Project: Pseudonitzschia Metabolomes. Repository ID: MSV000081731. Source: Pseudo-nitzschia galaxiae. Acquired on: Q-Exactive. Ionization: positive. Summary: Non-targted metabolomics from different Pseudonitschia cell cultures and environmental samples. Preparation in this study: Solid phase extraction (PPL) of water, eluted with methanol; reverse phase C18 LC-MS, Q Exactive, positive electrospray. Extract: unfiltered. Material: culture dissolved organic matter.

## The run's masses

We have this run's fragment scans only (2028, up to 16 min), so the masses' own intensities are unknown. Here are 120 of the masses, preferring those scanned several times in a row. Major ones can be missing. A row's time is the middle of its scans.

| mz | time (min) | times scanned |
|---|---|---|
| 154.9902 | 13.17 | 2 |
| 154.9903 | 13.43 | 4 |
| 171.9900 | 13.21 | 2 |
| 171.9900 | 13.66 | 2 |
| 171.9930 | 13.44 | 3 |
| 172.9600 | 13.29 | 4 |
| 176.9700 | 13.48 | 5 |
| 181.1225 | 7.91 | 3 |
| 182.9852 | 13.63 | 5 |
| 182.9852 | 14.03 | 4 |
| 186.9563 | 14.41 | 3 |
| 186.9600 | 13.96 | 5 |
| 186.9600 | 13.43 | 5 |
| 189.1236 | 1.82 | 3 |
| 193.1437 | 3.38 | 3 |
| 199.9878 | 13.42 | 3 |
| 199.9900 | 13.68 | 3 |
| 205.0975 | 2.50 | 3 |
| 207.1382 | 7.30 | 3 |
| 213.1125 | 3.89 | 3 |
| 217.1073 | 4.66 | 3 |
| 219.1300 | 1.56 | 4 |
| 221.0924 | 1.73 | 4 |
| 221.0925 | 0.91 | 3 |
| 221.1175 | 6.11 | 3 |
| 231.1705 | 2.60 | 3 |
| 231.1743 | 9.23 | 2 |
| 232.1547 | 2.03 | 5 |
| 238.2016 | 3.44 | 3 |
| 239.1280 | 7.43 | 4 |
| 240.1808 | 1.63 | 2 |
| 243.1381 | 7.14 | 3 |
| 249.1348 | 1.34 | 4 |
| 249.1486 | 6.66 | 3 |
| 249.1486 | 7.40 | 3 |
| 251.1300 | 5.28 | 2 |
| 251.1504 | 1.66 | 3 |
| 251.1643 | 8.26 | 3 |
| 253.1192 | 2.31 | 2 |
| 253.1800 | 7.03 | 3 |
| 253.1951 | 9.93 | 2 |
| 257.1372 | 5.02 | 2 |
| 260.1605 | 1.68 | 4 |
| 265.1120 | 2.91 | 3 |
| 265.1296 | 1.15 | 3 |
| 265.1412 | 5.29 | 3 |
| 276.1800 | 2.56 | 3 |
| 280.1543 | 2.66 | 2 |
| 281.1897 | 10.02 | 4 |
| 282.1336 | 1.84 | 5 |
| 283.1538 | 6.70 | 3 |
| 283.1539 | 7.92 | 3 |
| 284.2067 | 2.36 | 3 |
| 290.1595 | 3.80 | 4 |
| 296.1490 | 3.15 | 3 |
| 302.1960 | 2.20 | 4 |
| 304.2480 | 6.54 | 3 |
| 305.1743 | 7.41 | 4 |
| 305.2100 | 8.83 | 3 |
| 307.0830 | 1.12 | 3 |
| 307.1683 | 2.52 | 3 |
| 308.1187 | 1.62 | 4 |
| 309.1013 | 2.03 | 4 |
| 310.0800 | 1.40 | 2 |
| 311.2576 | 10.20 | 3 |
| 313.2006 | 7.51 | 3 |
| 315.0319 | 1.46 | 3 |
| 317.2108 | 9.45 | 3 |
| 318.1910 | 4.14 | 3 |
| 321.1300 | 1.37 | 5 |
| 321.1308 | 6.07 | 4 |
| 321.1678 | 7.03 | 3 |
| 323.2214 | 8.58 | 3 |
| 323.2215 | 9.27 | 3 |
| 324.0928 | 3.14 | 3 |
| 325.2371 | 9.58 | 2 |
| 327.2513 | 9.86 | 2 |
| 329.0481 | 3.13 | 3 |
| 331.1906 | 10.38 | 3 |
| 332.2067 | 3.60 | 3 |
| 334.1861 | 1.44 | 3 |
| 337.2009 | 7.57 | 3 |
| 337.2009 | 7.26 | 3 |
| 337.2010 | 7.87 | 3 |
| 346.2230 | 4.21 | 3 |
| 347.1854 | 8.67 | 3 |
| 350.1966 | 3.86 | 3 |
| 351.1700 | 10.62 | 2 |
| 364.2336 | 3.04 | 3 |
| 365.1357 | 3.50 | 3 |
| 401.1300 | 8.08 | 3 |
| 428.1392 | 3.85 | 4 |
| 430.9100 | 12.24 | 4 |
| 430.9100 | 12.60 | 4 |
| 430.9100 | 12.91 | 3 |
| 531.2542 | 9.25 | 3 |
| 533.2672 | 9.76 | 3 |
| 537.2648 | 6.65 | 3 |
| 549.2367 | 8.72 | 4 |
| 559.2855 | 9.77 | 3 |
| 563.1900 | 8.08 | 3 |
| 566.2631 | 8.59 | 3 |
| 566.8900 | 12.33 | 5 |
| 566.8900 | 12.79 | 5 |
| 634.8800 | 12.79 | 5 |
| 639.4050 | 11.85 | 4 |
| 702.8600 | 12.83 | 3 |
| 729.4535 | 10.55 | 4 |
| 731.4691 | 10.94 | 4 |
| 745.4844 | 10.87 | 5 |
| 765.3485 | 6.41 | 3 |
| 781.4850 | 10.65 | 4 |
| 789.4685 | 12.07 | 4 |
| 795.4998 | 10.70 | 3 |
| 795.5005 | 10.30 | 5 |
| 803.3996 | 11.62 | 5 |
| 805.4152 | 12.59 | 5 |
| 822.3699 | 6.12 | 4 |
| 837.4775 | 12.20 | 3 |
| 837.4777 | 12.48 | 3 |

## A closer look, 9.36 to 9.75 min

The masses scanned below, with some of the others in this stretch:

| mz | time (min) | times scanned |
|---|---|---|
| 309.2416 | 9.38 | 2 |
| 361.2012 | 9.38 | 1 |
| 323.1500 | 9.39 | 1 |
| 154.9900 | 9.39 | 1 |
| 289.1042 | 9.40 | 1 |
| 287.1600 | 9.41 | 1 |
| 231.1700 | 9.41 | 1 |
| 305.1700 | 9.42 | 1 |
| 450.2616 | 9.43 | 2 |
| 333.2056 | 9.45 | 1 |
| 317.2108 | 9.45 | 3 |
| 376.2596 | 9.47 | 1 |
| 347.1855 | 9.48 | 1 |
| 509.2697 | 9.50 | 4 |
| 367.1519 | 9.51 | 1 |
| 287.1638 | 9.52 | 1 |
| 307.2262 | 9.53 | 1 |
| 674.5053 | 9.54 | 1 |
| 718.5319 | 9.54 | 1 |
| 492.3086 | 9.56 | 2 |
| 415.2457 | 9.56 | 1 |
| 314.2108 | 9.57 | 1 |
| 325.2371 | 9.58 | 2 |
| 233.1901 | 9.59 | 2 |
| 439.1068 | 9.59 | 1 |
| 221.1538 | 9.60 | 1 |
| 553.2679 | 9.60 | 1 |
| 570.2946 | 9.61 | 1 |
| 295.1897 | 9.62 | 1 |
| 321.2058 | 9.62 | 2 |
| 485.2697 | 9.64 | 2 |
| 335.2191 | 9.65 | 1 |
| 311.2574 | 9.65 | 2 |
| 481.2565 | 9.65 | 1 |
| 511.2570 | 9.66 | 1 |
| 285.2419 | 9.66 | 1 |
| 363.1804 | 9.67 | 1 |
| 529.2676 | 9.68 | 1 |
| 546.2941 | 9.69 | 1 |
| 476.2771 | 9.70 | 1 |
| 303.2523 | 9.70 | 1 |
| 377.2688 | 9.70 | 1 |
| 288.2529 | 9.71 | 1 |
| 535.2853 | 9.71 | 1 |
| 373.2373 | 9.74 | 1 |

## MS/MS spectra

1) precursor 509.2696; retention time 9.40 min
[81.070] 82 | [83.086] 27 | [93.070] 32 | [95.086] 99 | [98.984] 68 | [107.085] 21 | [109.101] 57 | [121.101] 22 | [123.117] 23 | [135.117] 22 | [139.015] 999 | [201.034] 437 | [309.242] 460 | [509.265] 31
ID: Small ions: 109.101 C8H13+, 95.086 C7H11+, 81.070 C6H9+.

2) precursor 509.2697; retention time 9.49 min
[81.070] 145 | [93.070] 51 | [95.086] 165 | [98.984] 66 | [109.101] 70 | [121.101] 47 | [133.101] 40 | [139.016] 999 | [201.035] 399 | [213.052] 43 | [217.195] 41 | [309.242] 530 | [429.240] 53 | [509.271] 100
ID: Small ions: 109.101 C8H13+, 95.086 C7H11+, 93.070 C7H9+, 81.070 C6H9+.

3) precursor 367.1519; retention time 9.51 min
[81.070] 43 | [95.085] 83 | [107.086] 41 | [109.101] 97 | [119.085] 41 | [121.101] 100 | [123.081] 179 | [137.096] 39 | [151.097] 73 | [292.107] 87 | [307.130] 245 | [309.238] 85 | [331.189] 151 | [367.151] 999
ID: Best ion formula, uncertain: C20H24NaO5+. Estimated probability 0.84.
Assigned peaks: 81.070 = C6H9+ | 95.085 = C7H11+ | 107.086 = C8H11+ | 109.101 = C8H13+ | 119.085 = C9H11+ | 121.101 = C9H13+ | 123.081 = C8H11O+ | 137.096 = C9H13O+ | 151.097 = C6H15O4+ | 292.107 = C17H17NaO3+• | 307.130 = C18H20NaO3+ (loss of C2H4O2) | 367.151 = C20H24NaO5+ (precursor)

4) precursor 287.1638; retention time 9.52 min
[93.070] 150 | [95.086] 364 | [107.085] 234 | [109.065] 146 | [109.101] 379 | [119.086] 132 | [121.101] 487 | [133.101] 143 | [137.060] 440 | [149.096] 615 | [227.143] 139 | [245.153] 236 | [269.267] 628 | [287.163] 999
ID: Best ion formula, uncertain: C18H23O3+. Estimated probability 0.88.
Assigned peaks: 93.070 = C7H9+ | 95.086 = C7H11+ | 107.085 = C8H11+ | 109.065 = C7H9O+ | 109.101 = C8H13+ | 119.086 = C9H11+ | 121.101 = C9H13+ | 133.101 = C10H13+ | 137.060 = C8H9O2+ | 149.096 = C10H13O+ | 227.143 = C16H19O+ (loss of C2H4O2) | 245.153 = C16H21O2+ (loss of C2H2O) | 287.163 = C18H23O3+ (precursor)

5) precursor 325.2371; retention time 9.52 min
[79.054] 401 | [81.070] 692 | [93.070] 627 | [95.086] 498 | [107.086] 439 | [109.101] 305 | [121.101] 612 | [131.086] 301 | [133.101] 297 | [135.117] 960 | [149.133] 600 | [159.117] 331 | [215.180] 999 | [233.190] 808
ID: Likely the lipid MG 16:3 (C19H32O4, [M+H]+). Estimated probability 0.88.
Assigned peaks: 79.054 = C6H7+ | 81.070 = C6H9+ | 93.070 = C7H9+ | 95.086 = C7H11+ | 107.086 = C8H11+ | 109.101 = C8H13+ | 121.101 = C9H13+ | 131.086 = C10H11+ | 133.101 = C10H13+ | 135.117 = C10H15+ | 149.133 = C11H17+ | 159.117 = C12H15+ | 215.180 = C16H23+ | 233.190 = C16H25O+ (loss of C3H8O3)

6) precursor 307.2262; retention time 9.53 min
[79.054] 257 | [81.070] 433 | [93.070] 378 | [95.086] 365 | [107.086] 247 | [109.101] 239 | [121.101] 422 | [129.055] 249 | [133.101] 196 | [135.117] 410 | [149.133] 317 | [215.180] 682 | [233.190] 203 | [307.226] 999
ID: Appears at about the same time as scan 5, and the two masses fit one molecule, C19H32O4, as [M+H]+ there and [M+H-H2O]+ here. The ion is then C19H31O3+.
Assigned peaks: 79.054 = C6H7+ | 81.070 = C6H9+ | 93.070 = C7H9+ | 95.086 = C7H11+ | 107.086 = C8H11+ | 109.101 = C8H13+ | 121.101 = C9H13+ | 129.055 = C6H9O3+ | 133.101 = C10H13+ | 135.117 = C10H15+ | 149.133 = C11H17+ | 215.180 = C16H23+ (loss of C3H8O3) | 233.190 = C16H25O+ (loss of C3H6O2) | 307.226 = C19H31O3+ (precursor)

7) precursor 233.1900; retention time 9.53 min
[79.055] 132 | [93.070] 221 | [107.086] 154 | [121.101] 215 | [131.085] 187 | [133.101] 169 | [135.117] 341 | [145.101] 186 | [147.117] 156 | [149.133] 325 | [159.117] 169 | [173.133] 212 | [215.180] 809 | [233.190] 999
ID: The ion is C16H25O+. Estimated probability 1.00.
Assigned peaks: 79.055 = C6H7+ | 93.070 = C7H9+ | 107.086 = C8H11+ | 121.101 = C9H13+ | 131.085 = C10H11+ | 133.101 = C10H13+ | 135.117 = C10H15+ (loss of C6H10O) | 145.101 = C11H13+ (loss of C5H12O) | 147.117 = C11H15+ (loss of C5H10O) | 149.133 = C11H17+ (loss of C5H8O) | 159.117 = C12H15+ (loss of C4H10O) | 173.133 = C13H17+ (loss of C3H8O) | 215.180 = C16H23+ (loss of H2O) | 233.190 = C16H25O+ (precursor)

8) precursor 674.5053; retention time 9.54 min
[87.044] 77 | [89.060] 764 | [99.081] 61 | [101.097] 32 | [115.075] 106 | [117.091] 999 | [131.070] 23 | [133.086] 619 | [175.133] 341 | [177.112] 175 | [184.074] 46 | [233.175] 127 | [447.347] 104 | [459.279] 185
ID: Likely PPG (11), CC(O)COC(C)COC(C)COC(C)COC(C)COC(C)COC(C)COC(C)COC(C)COC(C)COC(C)CO or a close isomer (C33H68O12, [M+NH4]+). Estimated probability 0.73.
Assigned peaks: 87.044 = C4H7O2+ | 89.060 = C4H9O2+ | 99.081 = C6H11O+ | 115.075 = C6H11O2+ | 117.091 = C6H13O2+ | 133.086 = C6H13O3+ | 175.133 = C9H19O3+ | 177.112 = C8H17O4+ | 233.175 = C12H25O4+ | 459.279 = C20H43O11+
Candidates for C33H68O12 [M+NH4]+, with the chance of each: 0.48 PPG (11), CC(O)COC(C)COC(C)COC(C)COC(C)COC(C)COC(C)COC(C)COC(C)COC(C)COC(C)CO | 0.52 none of these

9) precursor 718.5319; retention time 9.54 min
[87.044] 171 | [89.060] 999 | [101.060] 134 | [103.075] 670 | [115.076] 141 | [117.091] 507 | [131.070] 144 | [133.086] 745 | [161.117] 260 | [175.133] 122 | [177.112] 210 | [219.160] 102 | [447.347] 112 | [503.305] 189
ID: C35H76NO13+; most likely C35H72O13 as [M+NH4]+. No structure assigned. This scan alone may not settle the call. Estimated probability 0.81.
Assigned peaks: 87.044 = C4H7O2+ | 89.060 = C4H9O2+ | 101.060 = C5H9O2+ | 103.075 = C5H11O2+ | 115.076 = C6H11O2+ | 117.091 = C6H13O2+ | 131.070 = C6H11O3+ | 133.086 = C6H13O3+ | 161.117 = C8H17O3+ | 175.133 = C9H19O3+ | 177.112 = C8H17O4+ | 219.160 = C11H23O4+ | 503.305 = C22H47O12+
Candidates for C35H72O13 [M+NH4]+, with the chance of each: 0.10 CC(O)COC(C)COC(C)COC(C)COC(C)COC(C)COC(C)COC(C)COC(C)COC(C)COC(C)COCCO (in silico) | 0.04 CC(CO)OCC(C)OCC(C)OCC(C)OCC(C)OCC(C)OCC(C)OCC(C)OCC(C)OCC(C)OCC(C)OCCO (in silico) | 0.86 none of these

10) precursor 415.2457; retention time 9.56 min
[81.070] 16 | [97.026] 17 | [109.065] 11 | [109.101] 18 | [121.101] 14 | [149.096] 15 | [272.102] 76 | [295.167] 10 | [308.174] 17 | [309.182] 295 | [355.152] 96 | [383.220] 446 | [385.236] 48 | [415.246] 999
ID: C23H36NaO5+; most likely C23H36O5 as [M+Na]+. No structure assigned. Estimated probability 0.75.
Assigned peaks: 109.101 = C8H13+ | 272.102 = C14H17NaO4+• | 309.182 = C19H26NaO2+ | 383.220 = C22H32NaO4+ (loss of CH4O) | 385.236 = C22H34NaO4+ (loss of CH2O) | 415.246 = C23H36NaO5+ (precursor)

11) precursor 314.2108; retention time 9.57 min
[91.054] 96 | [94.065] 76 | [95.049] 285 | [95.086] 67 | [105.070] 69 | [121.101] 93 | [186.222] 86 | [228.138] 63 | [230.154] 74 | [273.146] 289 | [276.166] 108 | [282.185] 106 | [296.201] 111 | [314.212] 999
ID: Losses from the precursor: H2O to 296.201, CH4O to 282.185. Small ions: 121.101 C9H13+, 105.070 C8H9+, 95.086 C7H11+, 95.049 C6H7O+, 94.065 C6H8N+, 91.054 C7H7+.

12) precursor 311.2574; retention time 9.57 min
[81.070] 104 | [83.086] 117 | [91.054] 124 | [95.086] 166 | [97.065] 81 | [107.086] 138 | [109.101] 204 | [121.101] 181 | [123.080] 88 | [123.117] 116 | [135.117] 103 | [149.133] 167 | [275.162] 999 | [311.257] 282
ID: Best ion formula, uncertain: C19H35O3+. Estimated probability 0.86.
Assigned peaks: 81.070 = C6H9+ | 83.086 = C6H11+ | 91.054 = C7H7+ | 95.086 = C7H11+ | 97.065 = C6H9O+ | 107.086 = C8H11+ | 109.101 = C8H13+ | 121.101 = C9H13+ | 123.080 = C8H11O+ | 123.117 = C9H15+ | 135.117 = C10H15+ | 149.133 = C11H17+ | 311.257 = C19H35O3+ (precursor)

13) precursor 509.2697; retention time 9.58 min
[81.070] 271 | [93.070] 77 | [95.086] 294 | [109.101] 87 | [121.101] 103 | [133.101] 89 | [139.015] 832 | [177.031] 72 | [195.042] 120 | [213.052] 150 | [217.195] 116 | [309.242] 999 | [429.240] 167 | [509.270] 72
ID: Small ions: 133.101 C10H13+, 121.101 C9H13+, 109.101 C8H13+, 95.086 C7H11+, 93.070 C7H9+, 81.070 C6H9+.

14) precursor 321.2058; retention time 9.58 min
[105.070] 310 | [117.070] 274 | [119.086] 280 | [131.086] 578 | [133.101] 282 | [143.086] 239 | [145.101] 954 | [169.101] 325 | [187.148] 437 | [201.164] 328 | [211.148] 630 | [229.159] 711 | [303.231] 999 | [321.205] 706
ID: C19H29O4+; most likely C19H28O4 as [M+H]+. No structure assigned. Estimated probability 0.78.
Assigned peaks: 105.070 = C8H9+ | 117.070 = C9H9+ | 119.086 = C9H11+ | 131.086 = C10H11+ | 133.101 = C10H13+ | 143.086 = C11H11+ | 145.101 = C11H13+ | 169.101 = C13H13+ | 187.148 = C14H19+ | 201.164 = C15H21+ | 211.148 = C16H19+ | 229.159 = C16H21O+ (loss of C3H8O3) | 321.205 = C19H29O4+ (precursor)

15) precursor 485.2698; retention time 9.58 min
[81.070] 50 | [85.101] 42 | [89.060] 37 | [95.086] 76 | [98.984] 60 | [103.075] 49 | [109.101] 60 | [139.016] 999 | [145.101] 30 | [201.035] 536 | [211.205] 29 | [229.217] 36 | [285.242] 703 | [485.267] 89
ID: Small ions: 109.101 C8H13+, 95.086 C7H11+.

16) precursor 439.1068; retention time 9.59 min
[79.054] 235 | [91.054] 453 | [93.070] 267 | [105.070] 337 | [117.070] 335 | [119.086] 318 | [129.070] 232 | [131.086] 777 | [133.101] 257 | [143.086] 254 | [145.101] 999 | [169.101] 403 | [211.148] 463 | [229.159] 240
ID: Tentative formulas, best first: C20H23O9S+ 0.56. If right, neutral C20H22O9S, [M+H]+. Under C20H23O9S+: peaks explained: 229.159 C16H21O+, 211.148 C16H19+, 169.101 C13H13+, 145.101 C11H13+, 143.086 C11H11+, 133.101 C10H13+, 131.086 C10H11+, 129.070 C10H9+, 119.086 C9H11+, 117.070 C9H9+, 105.070 C8H9+, 93.070 C7H9+, 91.054 C7H7+, 79.054 C6H7+.

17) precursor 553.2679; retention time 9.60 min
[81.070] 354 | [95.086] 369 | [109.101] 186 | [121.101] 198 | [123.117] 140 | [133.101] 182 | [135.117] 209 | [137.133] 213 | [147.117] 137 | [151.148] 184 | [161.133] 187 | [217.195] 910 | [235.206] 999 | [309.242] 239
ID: Tentatively the lipid SQMG 16:2 (C25H44O11S, [M+H]+). Estimated probability 0.51.
Assigned peaks: 81.070 = C6H9+ | 95.086 = C7H11+ | 109.101 = C8H13+ | 121.101 = C9H13+ | 123.117 = C9H15+ | 133.101 = C10H13+ | 135.117 = C10H15+ | 137.133 = C10H17+ | 147.117 = C11H15+ | 151.148 = C11H19+ | 161.133 = C12H17+ | 217.195 = C16H25+ | 235.206 = C16H27O+ | 309.242 = C19H33O3+

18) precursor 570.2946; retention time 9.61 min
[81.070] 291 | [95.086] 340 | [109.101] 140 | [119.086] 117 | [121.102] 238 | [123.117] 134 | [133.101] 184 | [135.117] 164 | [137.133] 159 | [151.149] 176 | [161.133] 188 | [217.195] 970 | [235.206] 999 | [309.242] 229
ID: Elutes with scan 17, and together they fit one molecule, C25H44O11S, as [M+H]+ there and [M+NH4]+ here. The ion is then C25H48NO11S+.
Assigned peaks: 81.070 = C6H9+ | 95.086 = C7H11+ | 109.101 = C8H13+ | 119.086 = C9H11+ | 121.102 = C9H13+ | 123.117 = C9H15+ | 133.101 = C10H13+ | 135.117 = C10H15+ | 137.133 = C10H17+ | 151.149 = C11H19+ | 161.133 = C12H17+ | 217.195 = C16H25+ | 235.206 = C16H27O+

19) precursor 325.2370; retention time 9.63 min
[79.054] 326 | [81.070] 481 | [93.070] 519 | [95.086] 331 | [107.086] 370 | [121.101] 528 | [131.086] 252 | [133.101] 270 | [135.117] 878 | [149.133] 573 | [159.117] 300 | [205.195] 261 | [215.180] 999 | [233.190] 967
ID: Likely the lipid MG 16:3 (C19H32O4, [M+H]+). Estimated probability 0.88.
Assigned peaks: 79.054 = C6H7+ | 81.070 = C6H9+ | 93.070 = C7H9+ | 95.086 = C7H11+ | 107.086 = C8H11+ | 121.101 = C9H13+ | 131.086 = C10H11+ | 133.101 = C10H13+ | 135.117 = C10H15+ | 149.133 = C11H17+ | 159.117 = C12H15+ | 205.195 = C15H25+ | 215.180 = C16H23+ | 233.190 = C16H25O+ (loss of C3H8O3)

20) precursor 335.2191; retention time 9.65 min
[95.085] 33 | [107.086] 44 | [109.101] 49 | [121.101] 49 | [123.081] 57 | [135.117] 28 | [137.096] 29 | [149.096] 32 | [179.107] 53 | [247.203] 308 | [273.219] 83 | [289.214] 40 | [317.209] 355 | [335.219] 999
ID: C18H32NaO4+; most likely C18H32O4 as [M+Na]+. No structure assigned. Estimated probability 0.79.
Assigned peaks: 95.085 = C7H11+ | 107.086 = C8H11+ | 109.101 = C8H13+ | 121.101 = C9H13+ | 123.081 = C8H11O+ | 135.117 = C10H15+ | 137.096 = C9H13O+ | 149.096 = C10H13O+ | 179.107 = C11H15O2+ | 247.203 = C15H28NaO+ (loss of C3H4O3) | 273.219 = C17H30NaO+ (loss of CH2O3) | 289.214 = C17H30NaO2+ (loss of CH2O2) | 317.209 = C18H30NaO3+ (loss of H2O) | 335.219 = C18H32NaO4+ (precursor)

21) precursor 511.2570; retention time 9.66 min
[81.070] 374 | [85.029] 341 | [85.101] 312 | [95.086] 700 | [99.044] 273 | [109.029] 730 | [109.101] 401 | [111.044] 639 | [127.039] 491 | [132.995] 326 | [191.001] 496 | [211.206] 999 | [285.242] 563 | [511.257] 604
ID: Tentatively the lipid SQMG 14:0 (C23H44O11S, [M+H-H2O]+). Estimated probability 0.50.
Assigned peaks: 81.070 = C6H9+ | 85.029 = C4H5O2+ | 85.101 = C6H13+ | 95.086 = C7H11+ | 99.044 = C5H7O2+ | 109.029 = C6H5O2+ | 109.101 = C8H13+ | 111.044 = C6H7O2+ | 127.039 = C6H7O3+ | 132.995 = C4H5O3S+ | 191.001 = C6H7O5S+ | 211.206 = C14H27O+ | 285.242 = C17H33O3+ | 511.257 = C23H43O10S+ (precursor)

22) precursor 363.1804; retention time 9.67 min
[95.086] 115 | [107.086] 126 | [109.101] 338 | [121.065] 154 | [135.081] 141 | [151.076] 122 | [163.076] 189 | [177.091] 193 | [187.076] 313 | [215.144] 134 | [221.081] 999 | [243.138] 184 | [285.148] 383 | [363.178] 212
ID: C20H27O6+; most likely C20H26O6 as [M+H]+. No structure assigned. Estimated probability 0.80.
Assigned peaks: 95.086 = C7H11+ | 107.086 = C8H11+ | 109.101 = C8H13+ | 121.065 = C8H9O+ | 135.081 = C9H11O+ | 151.076 = C9H11O2+ | 163.076 = C10H11O2+ | 177.091 = C11H13O2+ | 187.076 = C12H11O2+ | 215.144 = C15H19O+ | 221.081 = C12H13O4+ | 243.138 = C16H19O2+ | 285.148 = C18H21O3+ (loss of C2H6O3) | 363.178 = C20H27O6+ (precursor)

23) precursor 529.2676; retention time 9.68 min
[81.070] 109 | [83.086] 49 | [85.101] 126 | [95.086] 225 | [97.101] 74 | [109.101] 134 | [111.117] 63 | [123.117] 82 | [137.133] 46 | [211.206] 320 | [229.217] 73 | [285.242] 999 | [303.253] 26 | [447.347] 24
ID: Likely the lipid SQMG 14:0 (C23H44O11S, [M+H]+). Estimated probability 0.83.
Assigned peaks: 81.070 = C6H9+ | 83.086 = C6H11+ | 85.101 = C6H13+ | 95.086 = C7H11+ | 97.101 = C7H13+ | 109.101 = C8H13+ | 111.117 = C8H15+ | 123.117 = C9H15+ | 137.133 = C10H17+ | 211.206 = C14H27O+ | 229.217 = C14H29O2+ | 285.242 = C17H33O3+

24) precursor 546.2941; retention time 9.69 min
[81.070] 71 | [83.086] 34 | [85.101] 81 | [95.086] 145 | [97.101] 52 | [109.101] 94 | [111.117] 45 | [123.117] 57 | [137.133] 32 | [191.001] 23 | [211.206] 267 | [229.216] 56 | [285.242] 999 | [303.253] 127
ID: Elutes with scan 23, and together they fit one molecule, C23H44O11S, as [M+H]+ there and [M+NH4]+ here. Tentatively the lipid SQMG 14:0 (C23H44O11S, [M+NH4]+). Estimated probability 0.67.
Assigned peaks: 81.070 = C6H9+ | 85.101 = C6H13+ | 95.086 = C7H11+ | 97.101 = C7H13+ | 109.101 = C8H13+ | 111.117 = C8H15+ | 123.117 = C9H15+ | 211.206 = C14H27O+ | 229.216 = C14H29O2+ | 285.242 = C17H33O3+ | 303.253 = C17H35O4+

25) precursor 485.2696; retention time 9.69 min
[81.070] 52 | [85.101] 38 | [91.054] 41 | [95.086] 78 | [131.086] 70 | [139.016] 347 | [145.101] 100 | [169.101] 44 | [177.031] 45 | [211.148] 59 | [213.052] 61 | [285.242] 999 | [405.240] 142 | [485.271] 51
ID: Small ions: 145.101 C11H13+, 131.086 C10H11+, 95.086 C7H11+, 81.070 C6H9+.

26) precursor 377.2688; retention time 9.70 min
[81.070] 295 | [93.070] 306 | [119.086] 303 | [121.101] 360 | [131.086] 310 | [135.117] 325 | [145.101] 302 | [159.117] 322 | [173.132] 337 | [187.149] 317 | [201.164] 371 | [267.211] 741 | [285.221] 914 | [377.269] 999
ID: Likely the lipid MG 20:5 (C23H36O4, [M+H]+). Estimated probability 0.80.
Assigned peaks: 81.070 = C6H9+ | 93.070 = C7H9+ | 119.086 = C9H11+ | 121.101 = C9H13+ | 131.086 = C10H11+ | 135.117 = C10H15+ | 145.101 = C11H13+ | 159.117 = C12H15+ | 173.132 = C13H17+ | 187.149 = C14H19+ | 201.164 = C15H21+ | 267.211 = C20H27+ | 285.221 = C20H29O+ (loss of C3H8O3) | 377.269 = C23H37O4+ (precursor)

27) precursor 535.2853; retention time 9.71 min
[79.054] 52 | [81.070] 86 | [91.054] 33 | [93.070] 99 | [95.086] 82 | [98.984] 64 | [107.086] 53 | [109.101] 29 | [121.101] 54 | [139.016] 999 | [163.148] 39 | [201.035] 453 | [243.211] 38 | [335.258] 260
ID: Small ions: 121.101 C9H13+, 107.086 C8H11+, 95.086 C7H11+, 93.070 C7H9+, 81.070 C6H9+, 79.054 C6H7+. Tentative formulas, best first: C26H48O7PS+ 0.09.

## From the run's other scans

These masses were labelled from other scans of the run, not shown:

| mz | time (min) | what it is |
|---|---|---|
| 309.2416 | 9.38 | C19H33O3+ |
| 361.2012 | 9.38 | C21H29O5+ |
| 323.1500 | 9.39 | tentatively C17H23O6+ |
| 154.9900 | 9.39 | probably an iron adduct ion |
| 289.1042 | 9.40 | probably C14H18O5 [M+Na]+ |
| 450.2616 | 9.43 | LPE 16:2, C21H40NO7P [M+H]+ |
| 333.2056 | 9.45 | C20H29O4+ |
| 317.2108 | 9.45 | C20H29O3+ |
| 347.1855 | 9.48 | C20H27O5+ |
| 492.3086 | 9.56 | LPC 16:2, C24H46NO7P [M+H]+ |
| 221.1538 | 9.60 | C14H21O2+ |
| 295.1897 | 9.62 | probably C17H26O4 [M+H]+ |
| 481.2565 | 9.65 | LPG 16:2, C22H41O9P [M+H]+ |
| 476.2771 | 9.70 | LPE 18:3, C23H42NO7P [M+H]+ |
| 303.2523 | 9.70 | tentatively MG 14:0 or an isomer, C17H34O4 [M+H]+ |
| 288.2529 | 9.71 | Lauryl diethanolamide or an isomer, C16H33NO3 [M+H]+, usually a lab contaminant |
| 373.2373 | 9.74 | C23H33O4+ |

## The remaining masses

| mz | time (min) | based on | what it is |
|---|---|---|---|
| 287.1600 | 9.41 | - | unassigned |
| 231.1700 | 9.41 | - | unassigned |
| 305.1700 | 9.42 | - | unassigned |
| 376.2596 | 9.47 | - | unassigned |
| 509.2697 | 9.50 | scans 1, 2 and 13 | unassigned |
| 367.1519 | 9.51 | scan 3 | tentatively C20H24NaO5+ |
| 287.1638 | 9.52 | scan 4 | tentatively C18H23O3+ |
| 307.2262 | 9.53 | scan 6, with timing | probably [M+H-H2O]+ of the molecule that gives 325.2371 (likely MG 16:3) |
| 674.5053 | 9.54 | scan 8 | likely PPG (11) or an isomer, C33H68O12 [M+NH4]+, usually a lab contaminant |
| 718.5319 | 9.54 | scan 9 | probably C35H72O13 [M+NH4]+ |
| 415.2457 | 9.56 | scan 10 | probably C23H36O5 [M+Na]+ |
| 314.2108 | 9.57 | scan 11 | unassigned |
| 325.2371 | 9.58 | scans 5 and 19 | likely MG 16:3, C19H32O4 [M+H]+ |
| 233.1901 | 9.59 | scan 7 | C16H25O+ |
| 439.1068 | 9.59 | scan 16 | unassigned |
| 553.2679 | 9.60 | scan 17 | tentatively SQMG 16:2, C25H44O11S [M+H]+ |
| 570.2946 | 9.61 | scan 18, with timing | probably [M+NH4]+ of the molecule that gives 553.2679 (tentatively SQMG 16:2) |
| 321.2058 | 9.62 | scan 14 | probably C19H28O4 [M+H]+ |
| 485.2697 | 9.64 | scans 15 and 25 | unassigned |
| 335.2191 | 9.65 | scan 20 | probably C18H32O4 [M+Na]+ |
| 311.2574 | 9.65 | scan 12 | tentatively C19H35O3+ |
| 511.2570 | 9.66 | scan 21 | tentatively SQMG 14:0, C23H44O11S [M+H-H2O]+ |
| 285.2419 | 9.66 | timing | probably [M+H-H2O]+ of the molecule that gives 303.2523 (tentatively MG 14:0 or an isomer) |
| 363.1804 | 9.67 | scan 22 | probably C20H26O6 [M+H]+ |
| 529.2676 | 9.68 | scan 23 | likely SQMG 14:0, C23H44O11S [M+H]+ |
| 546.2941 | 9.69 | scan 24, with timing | probably [M+NH4]+ of the molecule that gives 529.2676 (likely SQMG 14:0) |
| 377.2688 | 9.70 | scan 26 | likely MG 20:5, C23H36O4 [M+H]+ |
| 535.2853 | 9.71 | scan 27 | unassigned |

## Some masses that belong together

- At 9.58 min, 2 masses probably come from one molecule, likely MG 16:3 (C19H32O4): 325.2371 [M+H]+ and 307.2262 [M+H-H2O]+.
- At 9.60 min, 2 masses probably come from one molecule, tentatively SQMG 16:2 (C25H44O11S): 553.2679 [M+H]+ and 570.2946 [M+NH4]+.
- At 9.68 min, 2 masses probably come from one molecule, likely SQMG 14:0 (C23H44O11S): 529.2676 [M+H]+ and 546.2941 [M+NH4]+.
- At 9.70 min, 2 masses probably come from one molecule, tentatively MG 14:0 or an isomer (C17H34O4): 303.2523 [M+H]+ and 285.2419 [M+H-H2O]+.